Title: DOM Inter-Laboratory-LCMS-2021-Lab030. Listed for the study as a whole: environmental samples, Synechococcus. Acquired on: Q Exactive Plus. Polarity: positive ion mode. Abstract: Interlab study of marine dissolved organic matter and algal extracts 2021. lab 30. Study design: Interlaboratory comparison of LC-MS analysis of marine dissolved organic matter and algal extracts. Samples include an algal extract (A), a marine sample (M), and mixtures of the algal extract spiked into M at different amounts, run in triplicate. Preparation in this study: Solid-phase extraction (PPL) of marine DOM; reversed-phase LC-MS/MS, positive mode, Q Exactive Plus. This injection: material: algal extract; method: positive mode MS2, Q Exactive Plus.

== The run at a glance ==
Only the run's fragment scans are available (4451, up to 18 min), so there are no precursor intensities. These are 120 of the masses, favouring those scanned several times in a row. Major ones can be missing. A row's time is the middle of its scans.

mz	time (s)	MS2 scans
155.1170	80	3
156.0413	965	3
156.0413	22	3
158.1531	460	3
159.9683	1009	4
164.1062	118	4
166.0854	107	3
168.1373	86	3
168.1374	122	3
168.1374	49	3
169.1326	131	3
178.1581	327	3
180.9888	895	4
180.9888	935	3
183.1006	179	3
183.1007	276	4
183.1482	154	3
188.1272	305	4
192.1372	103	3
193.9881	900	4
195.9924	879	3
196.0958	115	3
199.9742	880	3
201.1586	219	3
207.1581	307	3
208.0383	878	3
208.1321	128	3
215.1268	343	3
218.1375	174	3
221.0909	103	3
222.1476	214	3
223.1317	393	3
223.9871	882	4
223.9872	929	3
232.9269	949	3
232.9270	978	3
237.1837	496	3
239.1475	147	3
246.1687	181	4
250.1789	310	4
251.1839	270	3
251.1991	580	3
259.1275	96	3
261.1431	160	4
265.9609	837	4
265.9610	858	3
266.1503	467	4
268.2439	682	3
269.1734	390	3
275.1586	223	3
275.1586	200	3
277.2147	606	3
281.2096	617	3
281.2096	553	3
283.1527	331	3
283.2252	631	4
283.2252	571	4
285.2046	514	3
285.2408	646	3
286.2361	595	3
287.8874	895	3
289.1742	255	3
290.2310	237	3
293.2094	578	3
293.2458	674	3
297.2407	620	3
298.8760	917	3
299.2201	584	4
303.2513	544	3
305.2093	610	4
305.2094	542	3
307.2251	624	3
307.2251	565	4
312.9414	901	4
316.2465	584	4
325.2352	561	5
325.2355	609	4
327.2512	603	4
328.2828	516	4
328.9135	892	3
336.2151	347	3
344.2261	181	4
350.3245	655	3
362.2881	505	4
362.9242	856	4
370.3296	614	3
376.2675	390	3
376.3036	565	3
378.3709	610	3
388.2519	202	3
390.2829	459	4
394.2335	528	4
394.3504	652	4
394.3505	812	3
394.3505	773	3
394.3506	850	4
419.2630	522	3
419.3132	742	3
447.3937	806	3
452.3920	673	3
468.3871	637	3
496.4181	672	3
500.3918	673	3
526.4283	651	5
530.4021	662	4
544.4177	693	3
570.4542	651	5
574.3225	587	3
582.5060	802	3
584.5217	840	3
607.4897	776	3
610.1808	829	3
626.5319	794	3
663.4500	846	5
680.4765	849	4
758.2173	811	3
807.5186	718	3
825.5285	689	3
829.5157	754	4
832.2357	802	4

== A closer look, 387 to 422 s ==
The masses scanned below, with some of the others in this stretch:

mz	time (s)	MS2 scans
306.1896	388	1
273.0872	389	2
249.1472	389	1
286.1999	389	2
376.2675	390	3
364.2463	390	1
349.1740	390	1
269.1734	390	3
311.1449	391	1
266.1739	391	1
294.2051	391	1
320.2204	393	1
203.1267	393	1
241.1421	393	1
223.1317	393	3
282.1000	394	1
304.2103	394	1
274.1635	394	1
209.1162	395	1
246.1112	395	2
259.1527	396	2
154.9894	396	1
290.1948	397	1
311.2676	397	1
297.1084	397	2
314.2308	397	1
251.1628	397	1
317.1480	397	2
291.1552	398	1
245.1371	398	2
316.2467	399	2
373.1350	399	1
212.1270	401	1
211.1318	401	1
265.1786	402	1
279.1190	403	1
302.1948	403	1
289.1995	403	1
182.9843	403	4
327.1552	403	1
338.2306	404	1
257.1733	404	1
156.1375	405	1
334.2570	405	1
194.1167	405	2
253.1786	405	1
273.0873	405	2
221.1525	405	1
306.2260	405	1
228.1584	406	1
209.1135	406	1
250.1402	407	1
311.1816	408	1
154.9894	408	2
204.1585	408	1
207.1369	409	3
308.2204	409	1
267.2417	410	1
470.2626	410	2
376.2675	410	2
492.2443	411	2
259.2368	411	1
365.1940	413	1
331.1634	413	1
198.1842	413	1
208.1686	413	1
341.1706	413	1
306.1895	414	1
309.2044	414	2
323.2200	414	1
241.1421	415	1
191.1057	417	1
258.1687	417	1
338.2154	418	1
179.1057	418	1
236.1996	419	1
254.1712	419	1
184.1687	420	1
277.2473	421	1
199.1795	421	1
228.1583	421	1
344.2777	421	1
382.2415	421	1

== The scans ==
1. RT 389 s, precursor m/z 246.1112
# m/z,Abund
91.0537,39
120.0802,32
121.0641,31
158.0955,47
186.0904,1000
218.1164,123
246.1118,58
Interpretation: Ion formula C14H16NO3+; adduct and structure open. Class: Carboxylic acids and derivatives.
Fragment ions: m/z 158.0955 C11H12N+; m/z 186.0904 C12H12NO+; m/z 218.1164 C13H16NO2+; m/z 246.1118 C14H16NO3+ (precursor)

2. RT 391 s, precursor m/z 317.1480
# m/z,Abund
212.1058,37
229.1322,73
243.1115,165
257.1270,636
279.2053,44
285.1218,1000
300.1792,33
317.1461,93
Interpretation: Ion C17H21N2O4+, likely [M+H]+ of C17H20N2O4; structure open.
Fragment ions: m/z 229.1322 C14H17N2O+; m/z 243.1115 C14H15N2O2+; m/z 257.1270 C15H17N2O2+; m/z 285.1218 C16H17N2O3+; m/z 317.1461 C17H21N2O4+ (precursor)

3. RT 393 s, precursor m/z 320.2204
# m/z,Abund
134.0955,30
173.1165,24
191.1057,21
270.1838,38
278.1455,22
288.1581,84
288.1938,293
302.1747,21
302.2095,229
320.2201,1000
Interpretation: Ion C19H30NO3+, likely [M+H]+ of C19H29NO3; structure open.
Fragment ions: m/z 134.0955 C9H12N+; m/z 173.1165 C9H17O3+; m/z 191.1057 C12H15O2+; m/z 270.1838 C18H24NO+; m/z 288.1938 C18H26NO2+; m/z 302.2095 C19H28NO2+; m/z 320.2201 C19H30NO3+ (precursor)

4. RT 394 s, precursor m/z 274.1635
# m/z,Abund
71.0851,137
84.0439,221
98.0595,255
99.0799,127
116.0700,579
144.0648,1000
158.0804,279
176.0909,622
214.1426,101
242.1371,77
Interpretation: [M+H]+ of C13H23NO5; probably Glu-C8:0, CCCCCCCC(=O)NC(CCC(=O)O)C(=O)O or a near isomer. Class: Carboxylic acids and derivatives.
Fragment ions: m/z 71.0851 C5H11+; m/z 84.0439 C4H6NO+; m/z 98.0595 C5H8NO+; m/z 99.0799 C6H11O+; m/z 116.0700 C5H10NO2+; m/z 144.0648 C6H10NO3+; m/z 158.0804 C7H12NO3+; m/z 176.0909 C7H14NO4+; m/z 214.1426 C11H20NO3+; m/z 242.1371 C12H20NO4+

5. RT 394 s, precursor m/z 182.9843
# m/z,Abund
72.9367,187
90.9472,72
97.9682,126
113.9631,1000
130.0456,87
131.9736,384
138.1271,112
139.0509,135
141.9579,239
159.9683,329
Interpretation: Reads as inorganic or metal-containing ion.

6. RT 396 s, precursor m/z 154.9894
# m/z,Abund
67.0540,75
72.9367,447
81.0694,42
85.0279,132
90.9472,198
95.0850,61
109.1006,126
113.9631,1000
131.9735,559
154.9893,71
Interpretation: Reads as inorganic or metal-containing ion.

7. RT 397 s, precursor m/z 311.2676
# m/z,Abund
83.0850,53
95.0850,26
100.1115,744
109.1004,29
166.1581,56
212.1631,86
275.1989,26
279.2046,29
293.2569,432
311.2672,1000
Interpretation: Ion formula C18H35N2O2+; adduct and structure open.
Fragment ions: m/z 83.0850 C6H11+; m/z 100.1115 C6H14N+; m/z 166.1581 C11H20N+; m/z 212.1631 C12H22NO2+; m/z 293.2569 C18H33N2O+; m/z 311.2672 C18H35N2O2+ (precursor)

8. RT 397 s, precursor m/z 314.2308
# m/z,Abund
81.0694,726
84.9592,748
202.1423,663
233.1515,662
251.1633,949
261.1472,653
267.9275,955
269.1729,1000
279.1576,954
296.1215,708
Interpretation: Tentative composition C17H32NO4+.
Fragment ions: m/z 81.0694 C6H9+; m/z 202.1423 C10H20NO3+; m/z 233.1515 C15H21O2+; m/z 251.1633 C15H23O3+; m/z 269.1729 C15H25O4+

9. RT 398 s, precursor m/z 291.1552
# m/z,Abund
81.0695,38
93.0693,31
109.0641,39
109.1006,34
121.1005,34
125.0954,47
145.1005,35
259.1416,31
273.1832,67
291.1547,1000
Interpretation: Ion C15H24NaO4+, likely [M+Na]+ of C15H24O4; structure open.
Fragment ions: m/z 81.0695 C6H9+; m/z 93.0693 C7H9+; m/z 109.0641 C7H9O+; m/z 109.1006 C8H13+; m/z 121.1005 C9H13+; m/z 125.0954 C8H13O+; m/z 145.1005 C11H13+; m/z 291.1547 C15H24NaO4+ (precursor)

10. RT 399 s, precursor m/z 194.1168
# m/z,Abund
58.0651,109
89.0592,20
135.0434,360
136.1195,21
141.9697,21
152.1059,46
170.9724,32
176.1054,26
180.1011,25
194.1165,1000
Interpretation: Ion C11H16NO2+, likely [M+H]+ of C11H15NO2; structure open.
Fragment ions: m/z 58.0651 C3H8N+; m/z 135.0434 C8H7O2+; m/z 152.1059 C9H14NO+; m/z 176.1054 C11H14NO+; m/z 180.1011 C10H14NO2+; m/z 194.1165 C11H16NO2+ (precursor)

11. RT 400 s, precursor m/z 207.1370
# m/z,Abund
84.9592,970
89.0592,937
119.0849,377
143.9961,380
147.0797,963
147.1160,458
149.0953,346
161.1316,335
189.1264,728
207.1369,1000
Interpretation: Ion C13H19O2+, likely [M+H]+ of C13H18O2; structure open.
Fragment ions: m/z 119.0849 C9H11+; m/z 147.0797 C10H11O+; m/z 147.1160 C11H15+; m/z 149.0953 C10H13O+; m/z 161.1316 C12H17+; m/z 189.1264 C13H17O+; m/z 207.1369 C13H19O2+ (precursor)

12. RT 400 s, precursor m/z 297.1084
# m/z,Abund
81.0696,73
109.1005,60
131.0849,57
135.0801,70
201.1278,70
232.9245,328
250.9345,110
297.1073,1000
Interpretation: Ion formula C13H22KO5+; adduct and structure open. Another ion of the same compound would help confirm this.

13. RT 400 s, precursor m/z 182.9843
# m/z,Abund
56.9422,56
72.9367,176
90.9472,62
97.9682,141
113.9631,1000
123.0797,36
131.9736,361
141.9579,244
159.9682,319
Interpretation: Reads as inorganic or metal-containing ion.

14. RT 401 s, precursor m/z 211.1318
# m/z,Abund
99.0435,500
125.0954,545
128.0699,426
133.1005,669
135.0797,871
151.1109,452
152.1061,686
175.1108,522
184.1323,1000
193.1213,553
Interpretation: Mass differences fit H2O to 193.1213, 2 H2O to 175.1108, C2H4O2 to 151.1109. Fragments with one fitting formula: 152.1061 C9H14NO+, 151.1109 C10H15O+, 135.0797 C9H11O+, 133.1005 C10H13+, 125.0954 C8H13O+, 99.0435 C5H7O2+. Formula: undetermined. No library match.

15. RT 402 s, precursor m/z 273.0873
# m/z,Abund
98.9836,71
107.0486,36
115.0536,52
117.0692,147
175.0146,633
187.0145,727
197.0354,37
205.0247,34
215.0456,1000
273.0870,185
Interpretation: Tentative composition C12H18O5P+.
Fragment ions: m/z 98.9836 H4O4P+; m/z 115.0536 C9H7+; m/z 117.0692 C9H9+; m/z 175.0146 C6H8O4P+; m/z 187.0145 C7H8O4P+; m/z 215.0456 C9H12O4P+; m/z 273.0870 C12H18O5P+ (precursor)

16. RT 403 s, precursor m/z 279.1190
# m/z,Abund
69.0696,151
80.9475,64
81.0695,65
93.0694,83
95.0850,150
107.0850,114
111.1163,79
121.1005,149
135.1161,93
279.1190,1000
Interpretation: Ion formula C13H20NaO5+; adduct and structure open. Another ion of the same compound would help confirm this.
Fragment ions: m/z 69.0696 C5H9+; m/z 81.0695 C6H9+; m/z 93.0694 C7H9+; m/z 95.0850 C7H11+; m/z 107.0850 C8H11+; m/z 111.1163 C8H15+; m/z 121.1005 C9H13+; m/z 135.1161 C10H15+; m/z 279.1190 C13H20NaO5+ (precursor)

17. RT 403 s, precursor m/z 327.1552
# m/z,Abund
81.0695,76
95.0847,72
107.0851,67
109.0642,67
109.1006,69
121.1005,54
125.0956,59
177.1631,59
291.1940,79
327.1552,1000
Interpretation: Ion C15H28KO5+, likely [M+K]+ of C15H28O5; structure open. Another ion of the same compound would help confirm this.
Fragment ions: m/z 81.0695 C6H9+; m/z 95.0847 C7H11+; m/z 107.0851 C8H11+; m/z 109.0642 C7H9O+; m/z 109.1006 C8H13+; m/z 121.1005 C9H13+; m/z 125.0956 C8H13O+; m/z 177.1631 C13H21+; m/z 327.1552 C15H28KO5+ (precursor)

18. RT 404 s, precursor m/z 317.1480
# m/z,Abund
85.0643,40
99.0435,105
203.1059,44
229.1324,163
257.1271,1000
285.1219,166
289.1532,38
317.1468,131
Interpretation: Ion formula C17H21N2O4+; adduct and structure open.
Fragment ions: m/z 99.0435 C5H7O2+; m/z 203.1059 C13H15O2+; m/z 229.1324 C14H17N2O+; m/z 257.1271 C15H17N2O2+; m/z 285.1219 C16H17N2O3+; m/z 317.1468 C17H21N2O4+ (precursor)

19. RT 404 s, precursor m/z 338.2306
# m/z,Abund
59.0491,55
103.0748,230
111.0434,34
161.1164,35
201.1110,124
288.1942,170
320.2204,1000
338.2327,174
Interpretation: Ion C19H32NO4+, likely [M+H]+ of C19H31NO4; structure open.
Chance of each structure for C19H31NO4 [M+H]+: CCCCCC(O)C=Cc1ocnc1CCCCCCC(=O)OC (0.46); COC(=O)CCCCC(O)CCCCCCc1ccc(O)c(C)n1 (in silico) (0.05); other (0.49)
Fragment ions: m/z 59.0491 C3H7O+; m/z 103.0748 C5H11O2+; m/z 201.1110 C10H17O4+; m/z 288.1942 C18H26NO2+; m/z 320.2204 C19H30NO3+; m/z 338.2327 C19H32NO4+ (precursor)

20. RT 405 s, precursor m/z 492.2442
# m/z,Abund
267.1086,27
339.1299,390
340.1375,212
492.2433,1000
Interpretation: Ion formula C26H35N3NaO5+; adduct and structure open. Another ion of the same compound would help confirm this.
Fragment ions: m/z 267.1086 C14H16N2NaO2+; m/z 339.1299 C17H20N2NaO4+; m/z 340.1375 C17H21N2NaO4+•; m/z 492.2433 C26H35N3NaO5+ (precursor)

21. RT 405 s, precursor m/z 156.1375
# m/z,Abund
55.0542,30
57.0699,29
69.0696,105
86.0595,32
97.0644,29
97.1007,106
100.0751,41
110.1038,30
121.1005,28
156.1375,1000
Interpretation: Ion formula C9H18NO+; adduct and structure open.
Fragment ions: m/z 55.0542 C4H7+; m/z 57.0699 C4H9+; m/z 69.0696 C5H9+; m/z 86.0595 C4H8NO+; m/z 97.0644 C6H9O+; m/z 97.1007 C7H13+; m/z 100.0751 C5H10NO+; m/z 121.1005 C9H13+; m/z 156.1375 C9H18NO+ (precursor)

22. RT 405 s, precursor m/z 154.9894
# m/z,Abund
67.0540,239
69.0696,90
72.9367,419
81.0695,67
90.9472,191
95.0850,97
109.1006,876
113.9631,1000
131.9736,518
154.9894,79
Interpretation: Reads as iron adduct ion (FeC4H7N2O+).

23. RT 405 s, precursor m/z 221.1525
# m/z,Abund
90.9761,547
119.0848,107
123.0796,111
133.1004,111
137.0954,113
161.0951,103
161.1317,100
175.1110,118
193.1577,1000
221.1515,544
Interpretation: Ion formula C14H21O2+; adduct and structure open.
Fragment ions: m/z 119.0848 C9H11+; m/z 123.0796 C8H11O+; m/z 133.1004 C10H13+; m/z 137.0954 C9H13O+; m/z 161.0951 C11H13O+; m/z 161.1317 C12H17+; m/z 175.1110 C12H15O+; m/z 193.1577 C13H21O+; m/z 221.1515 C14H21O2+ (precursor)

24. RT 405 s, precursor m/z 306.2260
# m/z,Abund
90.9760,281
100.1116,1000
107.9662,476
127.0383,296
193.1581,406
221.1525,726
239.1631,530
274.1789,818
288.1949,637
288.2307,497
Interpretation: Appears at about the same time as scan 17, and together they fit one molecule, C15H28O5, as [M+K]+ there and [M+NH4]+ here. So this ion is probably C15H32NO5+.
Fragment ions: m/z 127.0383 C6H7O3+; m/z 193.1581 C13H21O+; m/z 221.1525 C14H21O2+; m/z 239.1631 C14H23O3+

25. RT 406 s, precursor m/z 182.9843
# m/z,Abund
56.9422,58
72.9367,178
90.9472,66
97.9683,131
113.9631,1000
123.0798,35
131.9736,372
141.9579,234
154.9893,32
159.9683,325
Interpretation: Reads as inorganic or metal-containing ion.

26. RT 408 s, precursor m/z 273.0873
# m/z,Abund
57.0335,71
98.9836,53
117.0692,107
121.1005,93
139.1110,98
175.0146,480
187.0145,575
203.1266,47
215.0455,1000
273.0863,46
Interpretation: Tentative composition C12H18O5P+.
Fragment ions: m/z 57.0335 C3H5O+; m/z 98.9836 H4O4P+; m/z 117.0692 C9H9+; m/z 121.1005 C9H13+; m/z 139.1110 C9H15O+; m/z 175.0146 C6H8O4P+; m/z 187.0145 C7H8O4P+; m/z 215.0455 C9H12O4P+; m/z 273.0863 C12H18O5P+ (precursor)

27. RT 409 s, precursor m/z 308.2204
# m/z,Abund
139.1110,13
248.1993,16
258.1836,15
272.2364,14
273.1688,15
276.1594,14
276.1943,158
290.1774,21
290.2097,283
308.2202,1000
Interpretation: Ion C18H30NO3+, likely [M+H]+ of C18H29NO3; structure open.
Fragment ions: m/z 139.1110 C9H15O+; m/z 248.1993 C16H26NO+; m/z 258.1836 C17H24NO+; m/z 276.1943 C17H26NO2+; m/z 290.2097 C18H28NO2+; m/z 308.2202 C18H30NO3+ (precursor)

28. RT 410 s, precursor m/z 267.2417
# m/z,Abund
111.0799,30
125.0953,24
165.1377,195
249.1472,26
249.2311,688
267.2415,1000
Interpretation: Ion formula C16H31N2O+; adduct and structure open.
Fragment ions: m/z 111.0799 C7H11O+; m/z 165.1377 C10H17N2+; m/z 249.2311 C16H29N2+; m/z 267.2415 C16H31N2O+ (precursor)

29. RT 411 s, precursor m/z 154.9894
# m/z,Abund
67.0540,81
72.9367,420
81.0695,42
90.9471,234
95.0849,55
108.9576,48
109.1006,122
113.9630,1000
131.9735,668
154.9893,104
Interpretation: Reads as inorganic or metal-containing ion.

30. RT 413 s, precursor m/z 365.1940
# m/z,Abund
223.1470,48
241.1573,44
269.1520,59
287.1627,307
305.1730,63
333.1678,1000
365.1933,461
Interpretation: Ion C20H29O6+, likely [M+H]+ of C20H28O6; structure open.
Fragment ions: m/z 223.1470 C17H19+; m/z 241.1573 C17H21O+; m/z 269.1520 C18H21O2+; m/z 287.1627 C18H23O3+; m/z 305.1730 C18H25O4+; m/z 333.1678 C19H25O5+; m/z 365.1933 C20H29O6+ (precursor)

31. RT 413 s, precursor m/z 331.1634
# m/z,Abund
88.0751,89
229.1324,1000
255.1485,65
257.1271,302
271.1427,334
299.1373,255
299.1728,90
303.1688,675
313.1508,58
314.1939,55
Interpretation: Ion C18H23N2O4+, likely [M+H]+ of C18H22N2O4; structure open.
Fragment ions: m/z 88.0751 C4H10NO+; m/z 229.1324 C14H17N2O+; m/z 255.1485 C16H19N2O+; m/z 257.1271 C15H17N2O2+; m/z 271.1427 C16H19N2O2+; m/z 299.1373 C17H19N2O3+; m/z 303.1688 C17H23N2O3+

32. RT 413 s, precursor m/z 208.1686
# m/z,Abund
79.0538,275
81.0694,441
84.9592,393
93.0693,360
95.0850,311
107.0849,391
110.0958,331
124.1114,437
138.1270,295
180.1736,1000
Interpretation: Tentative composition C13H22NO+.
Chance of each structure for C13H23NO2 [M+H-H2O]+: 12-cyanododecanoic acid, N#CCCCCCCCCCCCC(=O)O (0.11); other (0.89)
Fragment ions: m/z 79.0538 C6H7+; m/z 81.0694 C6H9+; m/z 93.0693 C7H9+; m/z 95.0850 C7H11+; m/z 107.0849 C8H11+; m/z 110.0958 C7H12N+; m/z 124.1114 C8H14N+; m/z 138.1270 C9H16N+; m/z 180.1736 C12H22N+

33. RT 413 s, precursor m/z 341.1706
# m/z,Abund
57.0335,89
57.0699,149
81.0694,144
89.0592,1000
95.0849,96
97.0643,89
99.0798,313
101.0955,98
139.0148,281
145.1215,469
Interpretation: Tentative composition C14H30O7P+.
Fragment ions: m/z 57.0335 C3H5O+; m/z 57.0699 C4H9+; m/z 81.0694 C6H9+; m/z 89.0592 C4H9O2+; m/z 95.0849 C7H11+; m/z 97.0643 C6H9O+; m/z 99.0798 C6H11O+; m/z 101.0955 C6H13O+; m/z 139.0148 C3H8O4P+; m/z 145.1215 C8H17O2+

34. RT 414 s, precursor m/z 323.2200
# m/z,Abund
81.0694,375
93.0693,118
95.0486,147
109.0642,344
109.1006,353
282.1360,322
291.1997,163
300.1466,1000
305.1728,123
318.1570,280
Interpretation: Tentative composition C19H31O4+.

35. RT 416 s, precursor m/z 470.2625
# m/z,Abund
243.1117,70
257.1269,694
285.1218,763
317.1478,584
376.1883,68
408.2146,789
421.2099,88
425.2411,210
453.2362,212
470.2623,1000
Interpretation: Ion formula C26H36N3O5+; adduct and structure open.
Fragment ions: m/z 243.1117 C14H15N2O2+; m/z 257.1269 C15H17N2O2+; m/z 285.1218 C16H17N2O3+; m/z 317.1478 C17H21N2O4+; m/z 376.1883 C24H26NO3+; m/z 408.2146 C25H30NO4+; m/z 421.2099 C25H29N2O4+; m/z 425.2411 C25H33N2O4+; m/z 453.2362 C26H33N2O5+; m/z 470.2623 C26H36N3O5+ (precursor)

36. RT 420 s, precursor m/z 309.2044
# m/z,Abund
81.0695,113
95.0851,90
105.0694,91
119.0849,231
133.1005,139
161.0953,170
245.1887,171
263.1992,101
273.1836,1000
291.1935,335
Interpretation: Ion formula C18H29O4+; adduct and structure open.
Fragment ions: m/z 81.0695 C6H9+; m/z 95.0851 C7H11+; m/z 105.0694 C8H9+; m/z 119.0849 C9H11+; m/z 133.1005 C10H13+; m/z 161.0953 C11H13O+; m/z 245.1887 C17H25O+; m/z 263.1992 C17H27O2+; m/z 273.1836 C18H25O2+; m/z 291.1935 C18H27O3+

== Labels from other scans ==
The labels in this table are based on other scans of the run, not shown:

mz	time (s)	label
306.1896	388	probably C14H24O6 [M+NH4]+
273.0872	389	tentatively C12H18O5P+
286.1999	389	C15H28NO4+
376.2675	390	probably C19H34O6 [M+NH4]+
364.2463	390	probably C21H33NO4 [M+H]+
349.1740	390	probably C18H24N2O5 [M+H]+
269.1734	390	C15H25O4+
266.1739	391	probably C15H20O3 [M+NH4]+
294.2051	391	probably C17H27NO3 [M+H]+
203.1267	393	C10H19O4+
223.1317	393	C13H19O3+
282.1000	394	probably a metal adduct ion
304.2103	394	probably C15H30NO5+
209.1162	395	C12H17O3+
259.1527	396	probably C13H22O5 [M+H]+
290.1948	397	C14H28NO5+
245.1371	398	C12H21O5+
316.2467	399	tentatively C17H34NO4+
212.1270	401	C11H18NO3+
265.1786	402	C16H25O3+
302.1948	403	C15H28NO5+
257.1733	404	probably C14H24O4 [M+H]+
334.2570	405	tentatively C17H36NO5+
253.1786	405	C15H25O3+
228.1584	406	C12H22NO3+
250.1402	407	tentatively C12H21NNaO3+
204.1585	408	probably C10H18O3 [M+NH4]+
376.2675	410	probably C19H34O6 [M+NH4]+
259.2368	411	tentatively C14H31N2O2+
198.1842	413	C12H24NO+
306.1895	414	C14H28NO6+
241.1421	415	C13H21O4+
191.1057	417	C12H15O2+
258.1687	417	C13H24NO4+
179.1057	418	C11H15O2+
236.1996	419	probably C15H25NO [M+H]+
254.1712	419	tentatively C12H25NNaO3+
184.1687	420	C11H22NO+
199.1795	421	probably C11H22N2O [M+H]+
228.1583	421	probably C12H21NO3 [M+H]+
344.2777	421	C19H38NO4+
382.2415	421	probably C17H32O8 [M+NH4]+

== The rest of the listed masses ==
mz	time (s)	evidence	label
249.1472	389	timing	probably [M+H]+ of the molecule that gives 266.1739 (C15H20O3)
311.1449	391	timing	probably [M+Na]+ of the molecule that gives 306.1896 (C14H24O6)
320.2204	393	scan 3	probably C19H29NO3 [M+H]+
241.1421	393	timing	probably [M+H-H2O]+ of the molecule that gives 259.1527 (C13H22O5)
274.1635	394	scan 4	likely Glu-C8:0 or an isomer, C13H23NO5 [M+H]+
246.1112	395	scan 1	C14H16NO3+
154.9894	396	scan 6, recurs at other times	probably an inorganic or metal-containing ion (perhaps background, or a peak's tail)
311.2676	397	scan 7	C18H35N2O2+
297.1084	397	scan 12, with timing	probably [M+K]+ of the molecule that gives 259.1527 (C13H22O5)
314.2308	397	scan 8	tentatively C17H32NO4+
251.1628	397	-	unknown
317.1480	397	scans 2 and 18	probably C17H20N2O4 [M+H]+
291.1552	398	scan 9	probably C15H24O4 [M+Na]+
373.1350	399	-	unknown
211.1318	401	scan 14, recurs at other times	unknown (perhaps background, or a peak's tail)
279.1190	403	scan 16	probably C13H20NaO5+
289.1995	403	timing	probably [M+H]+ of the molecule that gives 327.1552 (C15H28O5)
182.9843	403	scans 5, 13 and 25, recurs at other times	probably an inorganic or metal-containing ion (perhaps background, or a peak's tail)
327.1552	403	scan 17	probably C15H28O5 [M+K]+
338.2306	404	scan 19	probably C19H31NO4 [M+H]+
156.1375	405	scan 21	C9H18NO+
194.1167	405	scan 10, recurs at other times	probably C11H15NO2 [M+H]+ (perhaps background, or a peak's tail)
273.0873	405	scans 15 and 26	tentatively C12H18O5P+
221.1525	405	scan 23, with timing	probably [M+H-2H2O]+ of the molecule that gives 257.1733 (C14H24O4)
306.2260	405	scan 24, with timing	probably [M+NH4]+ of the molecule that gives 327.1552 (C15H28O5)
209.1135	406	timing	probably [M+Na]+ of the molecule that gives 204.1585 (C10H18O3)
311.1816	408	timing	probably [M+Na]+ of the molecule that gives 327.1552 (C15H28O5)
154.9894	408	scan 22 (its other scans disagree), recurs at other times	probably an iron adduct ion (perhaps background, or a peak's tail)
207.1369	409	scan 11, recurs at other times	probably C13H18O2 [M+H]+ (perhaps background, or a peak's tail)
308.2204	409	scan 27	probably C18H29NO3 [M+H]+
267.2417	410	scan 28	C16H31N2O+
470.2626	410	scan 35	C26H36N3O5+
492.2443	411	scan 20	probably C26H35N3NaO5+
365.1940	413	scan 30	probably C20H28O6 [M+H]+
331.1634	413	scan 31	probably C18H22N2O4 [M+H]+
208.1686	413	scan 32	tentatively C13H22NO+
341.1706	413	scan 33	tentatively C14H30O7P+
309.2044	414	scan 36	C18H29O4+
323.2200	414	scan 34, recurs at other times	tentatively C19H31O4+ (perhaps background, or a peak's tail)
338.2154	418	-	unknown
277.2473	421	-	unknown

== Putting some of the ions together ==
- At 388 s, 2 masses probably come from one molecule, C14H24O6: 306.1896 [M+NH4]+ and 311.1449 [M+Na]+.
- At 391 s, 2 masses probably come from one molecule, C15H20O3: 266.1739 [M+NH4]+ and 249.1472 [M+H]+.
- At 396 s, 3 masses probably come from one molecule, C13H22O5: 259.1527 [M+H]+, 297.1084 [M+K]+ and 241.1421 [M+H-H2O]+.
- At 403 s, 4 masses probably come from one molecule, C15H28O5: 327.1552 [M+K]+, 289.1995 [M+H]+, 311.1816 [M+Na]+ and 306.2260 [M+NH4]+.
- At 404 s, 2 masses probably come from one molecule, C14H24O4: 257.1733 [M+H]+ and 221.1525 [M+H-2H2O]+.
- At 408 s, 2 masses probably come from one molecule, C10H18O3: 204.1585 [M+NH4]+ and 209.1135 [M+Na]+.